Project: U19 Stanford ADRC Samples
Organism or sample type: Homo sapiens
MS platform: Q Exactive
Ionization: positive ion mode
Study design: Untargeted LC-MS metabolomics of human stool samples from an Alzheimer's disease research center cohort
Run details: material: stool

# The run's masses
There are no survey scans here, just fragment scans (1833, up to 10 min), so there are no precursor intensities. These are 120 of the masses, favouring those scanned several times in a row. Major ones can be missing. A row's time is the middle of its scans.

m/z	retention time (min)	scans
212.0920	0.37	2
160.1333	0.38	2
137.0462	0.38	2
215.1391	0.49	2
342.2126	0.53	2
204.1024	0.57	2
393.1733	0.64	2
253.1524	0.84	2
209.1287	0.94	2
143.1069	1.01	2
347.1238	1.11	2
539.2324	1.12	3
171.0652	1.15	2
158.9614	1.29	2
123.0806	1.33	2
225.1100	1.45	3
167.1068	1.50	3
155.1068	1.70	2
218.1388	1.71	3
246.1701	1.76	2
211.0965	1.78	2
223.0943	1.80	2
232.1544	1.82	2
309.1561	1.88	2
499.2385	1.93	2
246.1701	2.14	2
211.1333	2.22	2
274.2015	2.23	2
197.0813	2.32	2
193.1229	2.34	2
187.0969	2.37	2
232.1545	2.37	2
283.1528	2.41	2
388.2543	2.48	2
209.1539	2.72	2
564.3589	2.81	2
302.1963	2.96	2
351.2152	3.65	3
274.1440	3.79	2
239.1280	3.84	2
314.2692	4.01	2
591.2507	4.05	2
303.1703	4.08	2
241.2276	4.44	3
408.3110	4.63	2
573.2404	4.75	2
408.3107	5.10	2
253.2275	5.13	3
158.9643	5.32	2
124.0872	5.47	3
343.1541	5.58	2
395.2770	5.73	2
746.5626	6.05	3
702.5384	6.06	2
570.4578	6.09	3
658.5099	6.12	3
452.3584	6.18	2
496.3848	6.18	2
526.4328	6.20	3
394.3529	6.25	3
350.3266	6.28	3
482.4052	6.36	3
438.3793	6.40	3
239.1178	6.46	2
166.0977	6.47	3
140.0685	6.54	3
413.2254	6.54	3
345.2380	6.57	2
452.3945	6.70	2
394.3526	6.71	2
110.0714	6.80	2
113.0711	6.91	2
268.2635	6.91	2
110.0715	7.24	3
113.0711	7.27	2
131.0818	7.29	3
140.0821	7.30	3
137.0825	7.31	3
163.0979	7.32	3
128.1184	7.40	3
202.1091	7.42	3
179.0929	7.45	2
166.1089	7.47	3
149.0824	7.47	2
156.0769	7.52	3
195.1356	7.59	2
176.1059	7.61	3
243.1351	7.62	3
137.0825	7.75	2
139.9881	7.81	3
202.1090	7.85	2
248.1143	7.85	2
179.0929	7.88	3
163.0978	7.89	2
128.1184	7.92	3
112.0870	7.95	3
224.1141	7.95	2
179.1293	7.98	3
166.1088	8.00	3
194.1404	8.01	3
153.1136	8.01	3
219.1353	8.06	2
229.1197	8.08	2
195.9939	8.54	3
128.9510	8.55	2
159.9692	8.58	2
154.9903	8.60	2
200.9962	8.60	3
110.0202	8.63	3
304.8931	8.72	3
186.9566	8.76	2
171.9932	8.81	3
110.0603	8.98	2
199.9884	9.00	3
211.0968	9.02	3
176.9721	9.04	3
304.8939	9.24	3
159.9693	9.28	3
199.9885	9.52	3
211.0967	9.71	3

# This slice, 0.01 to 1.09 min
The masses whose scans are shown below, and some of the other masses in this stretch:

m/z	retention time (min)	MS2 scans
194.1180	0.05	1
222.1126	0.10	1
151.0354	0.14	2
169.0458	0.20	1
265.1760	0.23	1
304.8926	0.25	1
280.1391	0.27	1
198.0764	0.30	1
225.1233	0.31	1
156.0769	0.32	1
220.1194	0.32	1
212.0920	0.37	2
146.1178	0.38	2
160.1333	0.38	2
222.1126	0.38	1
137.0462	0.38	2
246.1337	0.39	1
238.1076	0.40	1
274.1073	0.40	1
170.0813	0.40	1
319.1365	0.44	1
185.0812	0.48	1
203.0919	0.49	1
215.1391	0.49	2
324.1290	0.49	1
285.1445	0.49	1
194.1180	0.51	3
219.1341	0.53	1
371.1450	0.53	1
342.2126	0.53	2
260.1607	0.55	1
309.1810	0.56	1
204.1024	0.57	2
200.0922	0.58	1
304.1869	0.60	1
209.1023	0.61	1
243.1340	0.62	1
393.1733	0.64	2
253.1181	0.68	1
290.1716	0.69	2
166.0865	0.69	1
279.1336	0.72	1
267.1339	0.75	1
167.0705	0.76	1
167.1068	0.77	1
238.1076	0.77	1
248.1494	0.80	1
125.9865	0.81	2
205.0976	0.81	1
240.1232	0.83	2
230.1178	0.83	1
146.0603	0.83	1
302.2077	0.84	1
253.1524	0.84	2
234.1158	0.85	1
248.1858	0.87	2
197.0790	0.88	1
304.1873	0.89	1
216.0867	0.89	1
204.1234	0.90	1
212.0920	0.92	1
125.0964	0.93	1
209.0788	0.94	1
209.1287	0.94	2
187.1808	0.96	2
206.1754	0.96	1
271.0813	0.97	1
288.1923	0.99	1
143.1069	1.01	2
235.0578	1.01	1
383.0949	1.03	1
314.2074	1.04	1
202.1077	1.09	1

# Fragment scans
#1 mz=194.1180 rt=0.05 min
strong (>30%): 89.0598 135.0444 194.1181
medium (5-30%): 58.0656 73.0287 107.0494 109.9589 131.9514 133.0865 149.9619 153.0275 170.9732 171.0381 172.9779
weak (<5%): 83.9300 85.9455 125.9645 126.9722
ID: Ion formula probably C11H16NO2+. Estimated probability 0.68.
Possible structures (probability): (4-carboxyphenyl)methyl-trimethylazanium, C[N+](C)(C)Cc1ccc(C(=O)O)cc1 as [M]+, p=0.19 | (3-carboxyphenyl)methyl-trimethylazanium, C[N+](C)(C)Cc1cccc(C(=O)O)c1 as [M]+, p=0.07 | 1,3-Benzodioxolylbutanamine, CCC(N)Cc1ccc2c(c1)OCO2 as [M+H]+, p=0.06 | none of these, p=0.68

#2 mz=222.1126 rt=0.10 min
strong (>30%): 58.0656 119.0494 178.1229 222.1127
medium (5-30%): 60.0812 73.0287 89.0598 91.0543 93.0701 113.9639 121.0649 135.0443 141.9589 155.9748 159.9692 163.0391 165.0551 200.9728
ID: Ion formula C12H16NO3+; adduct and structure open. Estimated probability 1.00.

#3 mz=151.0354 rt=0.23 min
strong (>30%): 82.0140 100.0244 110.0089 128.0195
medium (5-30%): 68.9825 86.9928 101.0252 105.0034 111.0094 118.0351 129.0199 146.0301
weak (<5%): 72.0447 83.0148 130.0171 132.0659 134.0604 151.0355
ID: Probably not a sample metabolite as such: magnesium adduct ion, MgC5H7N2O2+. Estimated probability 0.79.

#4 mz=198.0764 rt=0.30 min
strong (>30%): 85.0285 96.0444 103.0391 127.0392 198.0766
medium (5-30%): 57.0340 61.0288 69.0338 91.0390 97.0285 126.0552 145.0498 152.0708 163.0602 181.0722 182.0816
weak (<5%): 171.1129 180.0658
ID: C9H12NO4+ fits the precursor's mass; [M+H]+ of C9H11NO4. Structure not assigned.

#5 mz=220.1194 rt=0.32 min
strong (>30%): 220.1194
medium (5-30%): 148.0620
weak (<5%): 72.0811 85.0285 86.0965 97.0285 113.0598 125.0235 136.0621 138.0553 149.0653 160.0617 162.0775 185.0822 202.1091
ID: C10H13N5O, seen as [M+H]+; assigned to Zeatin, CC(=CCNc1nc[nH]c2ncnc1-2)CO. Estimated probability 0.90. Likely class: Imidazopyrimidines.
Possible structures for C10H13N5O [M+H]+ (probability): Zeatin, CC(=CCNc1nc[nH]c2ncnc1-2)CO, p=0.90 | none of these, p=0.10

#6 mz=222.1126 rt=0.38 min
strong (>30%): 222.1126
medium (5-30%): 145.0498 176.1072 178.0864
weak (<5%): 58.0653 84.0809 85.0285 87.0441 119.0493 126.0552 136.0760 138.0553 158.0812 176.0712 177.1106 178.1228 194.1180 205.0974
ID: Ion formula C12H16NO3+; adduct and structure open. Estimated probability 0.99.

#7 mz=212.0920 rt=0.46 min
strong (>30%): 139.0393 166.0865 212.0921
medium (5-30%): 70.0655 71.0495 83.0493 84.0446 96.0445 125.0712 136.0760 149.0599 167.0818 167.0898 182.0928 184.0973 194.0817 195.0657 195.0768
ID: [M+H]+ of C10H13NO4; a weak lead is methyldopa, CC(N)(Cc1ccc(O)c(O)c1)C(=O)O or something close to it. Estimated probability 0.50.
Possible structures for C10H13NO4 [M+H]+ (probability): methyldopa, CC(N)(Cc1ccc(O)c(O)c1)C(=O)O, p=0.36 | [(2R)-2-amino-1-(3,4-dihydroxyphenyl)propan-2-yl] formate, CC(N)(Cc1ccc(O)c(O)c1)OC=O, p=0.14 | 2-amino-3-(2,3-dihydroxyphenyl)-2-methylpropanoic acid, CC(N)(Cc1cccc(O)c1O)C(=O)O, p=0.06 | none of these, p=0.44

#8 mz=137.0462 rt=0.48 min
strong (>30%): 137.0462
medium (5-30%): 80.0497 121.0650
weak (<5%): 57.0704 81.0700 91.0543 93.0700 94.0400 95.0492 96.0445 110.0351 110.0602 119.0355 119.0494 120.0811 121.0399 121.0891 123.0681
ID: C5H5N4O+; most likely C5H4N4O as [M+H]+. No structure assigned.

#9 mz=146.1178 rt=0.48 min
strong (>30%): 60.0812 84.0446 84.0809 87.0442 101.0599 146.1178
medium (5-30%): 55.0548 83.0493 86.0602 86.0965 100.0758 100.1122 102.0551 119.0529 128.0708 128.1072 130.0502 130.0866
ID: Ion formula C7H16NO2+; adduct and structure open. Estimated probability 1.00.

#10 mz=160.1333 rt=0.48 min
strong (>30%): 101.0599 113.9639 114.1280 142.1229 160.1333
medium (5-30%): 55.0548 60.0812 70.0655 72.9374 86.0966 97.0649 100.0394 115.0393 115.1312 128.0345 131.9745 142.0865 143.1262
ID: Ion formula C8H18NO2+; adduct and structure open. Estimated probability 1.00. Likely class: Carboxylic acids and derivatives.

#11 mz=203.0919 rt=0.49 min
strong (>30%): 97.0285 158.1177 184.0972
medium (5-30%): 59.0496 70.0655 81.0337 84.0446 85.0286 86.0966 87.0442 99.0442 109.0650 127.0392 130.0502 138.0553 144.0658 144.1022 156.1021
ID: Ion formula probably C9H15O5+. This ion alone may not settle the call. Estimated probability 0.84.

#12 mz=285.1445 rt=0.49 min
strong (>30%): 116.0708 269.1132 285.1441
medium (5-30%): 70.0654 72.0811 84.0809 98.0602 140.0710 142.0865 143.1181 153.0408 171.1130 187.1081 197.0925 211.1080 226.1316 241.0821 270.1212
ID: C13H21N2O5+; most likely C13H20N2O5 as [M+H]+. No structure assigned. Estimated probability 0.81. Likely class: Carboxylic acids and derivatives.

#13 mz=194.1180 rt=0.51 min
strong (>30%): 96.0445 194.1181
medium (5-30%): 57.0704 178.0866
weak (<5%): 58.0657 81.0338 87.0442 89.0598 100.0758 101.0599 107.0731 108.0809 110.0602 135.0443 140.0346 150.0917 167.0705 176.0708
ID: Ion formula C11H16NO2+; adduct and structure open. Estimated probability 0.93.

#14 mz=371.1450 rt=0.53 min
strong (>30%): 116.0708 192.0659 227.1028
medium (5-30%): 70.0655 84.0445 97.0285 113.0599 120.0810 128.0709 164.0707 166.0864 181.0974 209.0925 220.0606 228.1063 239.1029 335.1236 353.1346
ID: Ion formula C16H23N2O8+; adduct and structure open. Estimated probability 1.00. Likely class: Carboxylic acids and derivatives.

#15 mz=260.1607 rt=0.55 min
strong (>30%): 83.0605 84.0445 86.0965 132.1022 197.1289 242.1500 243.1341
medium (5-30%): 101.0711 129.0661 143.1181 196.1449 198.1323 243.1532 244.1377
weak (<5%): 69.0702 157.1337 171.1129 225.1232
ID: C11H22N3O4+; most likely C11H21N3O4 as [M+H]+. No structure assigned. Estimated probability 1.00. Likely class: Carboxylic acids and derivatives.
Possible structures for C11H21N3O4 [M+H]+ (probability): Gln-Ile, CCC(C)C(NC(=O)C(N)CCC(N)=O)C(=O)O, p=0.10 | Gln-Leu, CC(C)CC(NC(=O)C(N)CCC(N)=O)C(=O)O, p=0.06 | none of these, p=0.84

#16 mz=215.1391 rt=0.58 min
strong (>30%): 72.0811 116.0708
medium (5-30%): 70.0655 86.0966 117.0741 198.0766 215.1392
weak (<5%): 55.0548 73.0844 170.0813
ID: Neutral formula C10H18N2O3 ([M+H]+); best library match Valylproline, SMILES CC(C)C(N)C(=O)N1CCCC1C(=O)O.

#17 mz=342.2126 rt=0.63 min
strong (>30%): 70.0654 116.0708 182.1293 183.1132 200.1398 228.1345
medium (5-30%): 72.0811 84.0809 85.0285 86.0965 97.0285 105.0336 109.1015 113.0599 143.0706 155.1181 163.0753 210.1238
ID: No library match. Formula candidates: C15H28N5O4+, score 0.30. Fragments with one fitting formula: 116.0708 C5H10NO2+, 113.0599 C6H9O2+, 86.0965 C5H12N+, 72.0811 C4H10N+, 70.0654 C4H8N+.

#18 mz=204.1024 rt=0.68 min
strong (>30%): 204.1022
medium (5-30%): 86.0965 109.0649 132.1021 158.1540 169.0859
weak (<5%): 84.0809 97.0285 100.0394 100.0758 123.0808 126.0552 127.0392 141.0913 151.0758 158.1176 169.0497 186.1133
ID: Ion formula probably C12H14NO2+.

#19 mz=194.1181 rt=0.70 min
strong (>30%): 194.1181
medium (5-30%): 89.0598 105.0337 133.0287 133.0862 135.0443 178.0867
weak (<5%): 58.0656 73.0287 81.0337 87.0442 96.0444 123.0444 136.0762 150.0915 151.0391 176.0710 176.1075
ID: Ion formula probably C11H16NO2+. Estimated probability 0.53.

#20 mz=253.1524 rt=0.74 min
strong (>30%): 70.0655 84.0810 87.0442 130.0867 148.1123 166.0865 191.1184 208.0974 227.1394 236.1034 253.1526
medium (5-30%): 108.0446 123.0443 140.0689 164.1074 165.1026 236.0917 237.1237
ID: C11H22N2NaO3+; most likely C11H22N2O3 as [M+Na]+. No structure assigned. Estimated probability 0.87. Likely class: Carboxylic acids and derivatives.

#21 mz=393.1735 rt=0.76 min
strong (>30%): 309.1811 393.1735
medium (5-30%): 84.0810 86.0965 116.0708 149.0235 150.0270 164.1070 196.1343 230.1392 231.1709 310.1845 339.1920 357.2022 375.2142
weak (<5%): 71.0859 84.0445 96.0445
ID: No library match. No confident formula. Fragments with one fitting formula: 164.1070 C10H14NO+, 116.0708 C5H10NO2+, 86.0965 C5H12N+, 84.0810 C5H10N+, 71.0859 C5H11+.

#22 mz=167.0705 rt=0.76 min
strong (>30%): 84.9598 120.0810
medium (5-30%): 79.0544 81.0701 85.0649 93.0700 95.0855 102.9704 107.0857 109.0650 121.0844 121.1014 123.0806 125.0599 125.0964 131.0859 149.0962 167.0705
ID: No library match. No confident formula. Fragments with one fitting formula: 123.0806 C8H11O+, 109.0650 C7H9O+, 107.0857 C8H11+, 85.0649 C5H9O+, 81.0701 C6H9+.

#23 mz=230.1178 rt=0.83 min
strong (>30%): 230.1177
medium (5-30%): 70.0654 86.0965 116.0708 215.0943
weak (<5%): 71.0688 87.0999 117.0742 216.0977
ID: Ion formula C14H16NO2+; adduct and structure open. Estimated probability 0.99.

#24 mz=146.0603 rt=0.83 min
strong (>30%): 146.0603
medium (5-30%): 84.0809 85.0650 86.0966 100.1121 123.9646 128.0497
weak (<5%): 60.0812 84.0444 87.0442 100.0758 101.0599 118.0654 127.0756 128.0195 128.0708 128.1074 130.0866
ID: Ion formula C9H8NO+; adduct and structure open. A better scan would help confirm this.

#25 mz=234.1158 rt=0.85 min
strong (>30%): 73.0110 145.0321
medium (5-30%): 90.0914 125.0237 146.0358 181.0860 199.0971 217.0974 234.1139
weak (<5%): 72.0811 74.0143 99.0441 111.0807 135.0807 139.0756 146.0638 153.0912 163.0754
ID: Ion formula C10H20NO3S+; adduct and structure open. Estimated probability 0.98. Likely class: Carboxylic acids and derivatives.

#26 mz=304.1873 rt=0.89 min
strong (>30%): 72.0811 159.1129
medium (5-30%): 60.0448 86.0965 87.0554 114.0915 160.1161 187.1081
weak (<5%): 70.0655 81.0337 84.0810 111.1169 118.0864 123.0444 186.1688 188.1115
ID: [M+H]+ of C13H25N3O5; a weak lead is Ser-Val-Val, CC(C)C(NC(=O)C(NC(=O)C(N)CO)C(C)C)C(=O)O or something close to it. Estimated probability 0.66.

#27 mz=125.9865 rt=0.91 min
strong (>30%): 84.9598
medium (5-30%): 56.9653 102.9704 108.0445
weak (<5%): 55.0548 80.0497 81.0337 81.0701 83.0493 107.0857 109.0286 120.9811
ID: Probably not a sample metabolite as such: calcium adduct ion, CaC3H4NO2+. Estimated probability 0.65.

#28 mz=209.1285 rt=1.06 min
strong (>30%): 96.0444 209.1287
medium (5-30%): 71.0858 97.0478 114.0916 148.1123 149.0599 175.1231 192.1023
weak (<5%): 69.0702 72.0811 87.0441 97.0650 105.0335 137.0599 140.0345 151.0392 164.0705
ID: Ion formula C11H17N2O2+; adduct and structure open. Estimated probability 0.98.

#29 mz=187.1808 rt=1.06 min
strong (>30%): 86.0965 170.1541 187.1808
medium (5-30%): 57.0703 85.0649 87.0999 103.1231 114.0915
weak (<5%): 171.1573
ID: C10H23N2O+; most likely C10H22N2O as [M+H]+. No structure assigned. Estimated probability 0.99.
Possible structures for C10H22N2O [M+H]+ (probability): C5:0 Cadaverine, CCCCC(=O)NCCCCCN (in silico), p=0.06 | N-(5-aminopentyl)-3-methylbutanamide, CC(C)CC(=O)NCCCCCN (in silico), p=0.05 | none of these, p=0.89

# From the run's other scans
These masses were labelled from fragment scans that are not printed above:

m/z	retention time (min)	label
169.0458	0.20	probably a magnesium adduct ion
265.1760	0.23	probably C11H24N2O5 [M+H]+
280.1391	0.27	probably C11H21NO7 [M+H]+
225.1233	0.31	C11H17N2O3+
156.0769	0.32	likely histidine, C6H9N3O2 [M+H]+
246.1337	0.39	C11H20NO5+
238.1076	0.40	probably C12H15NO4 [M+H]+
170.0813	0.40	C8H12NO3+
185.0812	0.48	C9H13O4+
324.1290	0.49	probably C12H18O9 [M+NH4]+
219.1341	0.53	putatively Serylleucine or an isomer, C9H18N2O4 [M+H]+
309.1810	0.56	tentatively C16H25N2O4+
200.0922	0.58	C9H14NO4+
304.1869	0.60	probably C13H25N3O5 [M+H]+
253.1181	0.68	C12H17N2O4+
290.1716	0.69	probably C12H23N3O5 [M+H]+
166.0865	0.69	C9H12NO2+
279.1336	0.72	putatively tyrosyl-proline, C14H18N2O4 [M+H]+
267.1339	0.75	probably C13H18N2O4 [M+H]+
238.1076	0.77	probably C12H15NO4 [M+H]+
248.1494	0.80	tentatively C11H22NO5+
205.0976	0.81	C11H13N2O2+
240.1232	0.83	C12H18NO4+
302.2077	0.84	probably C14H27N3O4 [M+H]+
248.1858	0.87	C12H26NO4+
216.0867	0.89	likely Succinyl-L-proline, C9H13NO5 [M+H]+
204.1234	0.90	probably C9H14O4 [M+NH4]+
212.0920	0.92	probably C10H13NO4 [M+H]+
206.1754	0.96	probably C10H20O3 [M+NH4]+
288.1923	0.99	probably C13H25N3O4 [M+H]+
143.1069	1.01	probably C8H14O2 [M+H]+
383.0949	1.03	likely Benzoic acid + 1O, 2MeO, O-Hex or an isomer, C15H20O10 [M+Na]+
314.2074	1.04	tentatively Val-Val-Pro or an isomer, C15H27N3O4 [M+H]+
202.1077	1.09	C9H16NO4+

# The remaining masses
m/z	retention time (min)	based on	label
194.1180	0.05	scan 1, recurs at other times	tentatively C11H16NO2+ (perhaps background, or a peak's tail)
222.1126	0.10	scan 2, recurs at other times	C12H16NO3+ (perhaps background, or a peak's tail)
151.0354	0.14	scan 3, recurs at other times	probably a magnesium adduct ion (perhaps background, or a peak's tail)
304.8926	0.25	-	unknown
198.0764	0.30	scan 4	probably C9H11NO4 [M+H]+
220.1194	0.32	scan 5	Zeatin, C10H13N5O [M+H]+
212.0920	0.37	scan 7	tentatively methyldopa or an isomer, C10H13NO4 [M+H]+
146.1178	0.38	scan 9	C7H16NO2+
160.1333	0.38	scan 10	C8H18NO2+
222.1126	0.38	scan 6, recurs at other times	C12H16NO3+ (perhaps background, or a peak's tail)
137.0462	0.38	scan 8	probably C5H4N4O [M+H]+
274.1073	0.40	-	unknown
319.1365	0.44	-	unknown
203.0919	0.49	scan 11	tentatively C9H15O5+
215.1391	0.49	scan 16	putatively Valylproline, C10H18N2O3 [M+H]+
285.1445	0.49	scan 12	probably C13H20N2O5 [M+H]+
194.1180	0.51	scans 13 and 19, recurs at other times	C11H16NO2+ (perhaps background, or a peak's tail)
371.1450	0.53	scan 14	C16H23N2O8+
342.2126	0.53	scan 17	unknown
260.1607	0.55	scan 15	probably C11H21N3O4 [M+H]+
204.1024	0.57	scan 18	tentatively C12H14NO2+
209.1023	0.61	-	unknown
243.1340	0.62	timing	probably [M+H-NH3]+ of the molecule that gives 260.1607 (C11H21N3O4)
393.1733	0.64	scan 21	unknown
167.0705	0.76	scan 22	unknown
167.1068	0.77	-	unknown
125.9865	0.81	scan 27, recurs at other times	probably a calcium adduct ion (perhaps background, or a peak's tail)
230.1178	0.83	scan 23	C14H16NO2+
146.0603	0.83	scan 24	probably C9H8NO+
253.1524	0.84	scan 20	probably C11H22N2O3 [M+Na]+
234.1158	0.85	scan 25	C10H20NO3S+
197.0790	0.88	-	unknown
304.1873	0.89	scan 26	tentatively Ser-Val-Val or an isomer, C13H25N3O5 [M+H]+
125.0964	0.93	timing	probably [M+H-H2O]+ of the molecule that gives 143.1069 (C8H14O2)
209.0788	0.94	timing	probably [M+Na]+ of the molecule that gives 204.1234 (C9H14O4)
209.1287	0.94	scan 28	C11H17N2O2+
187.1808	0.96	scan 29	probably C10H22N2O [M+H]+
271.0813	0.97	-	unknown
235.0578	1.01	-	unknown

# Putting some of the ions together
- At 0.55 min, 2 masses probably come from one molecule, C11H21N3O4: 260.1607 [M+H]+ and 243.1340 [M+H-NH3]+.
- At 0.90 min, 2 masses probably come from one molecule, C9H14O4: 204.1234 [M+NH4]+ and 209.0788 [M+Na]+.
- At 1.01 min, 2 masses probably come from one molecule, C8H14O2: 143.1069 [M+H]+ and 125.0964 [M+H-H2O]+.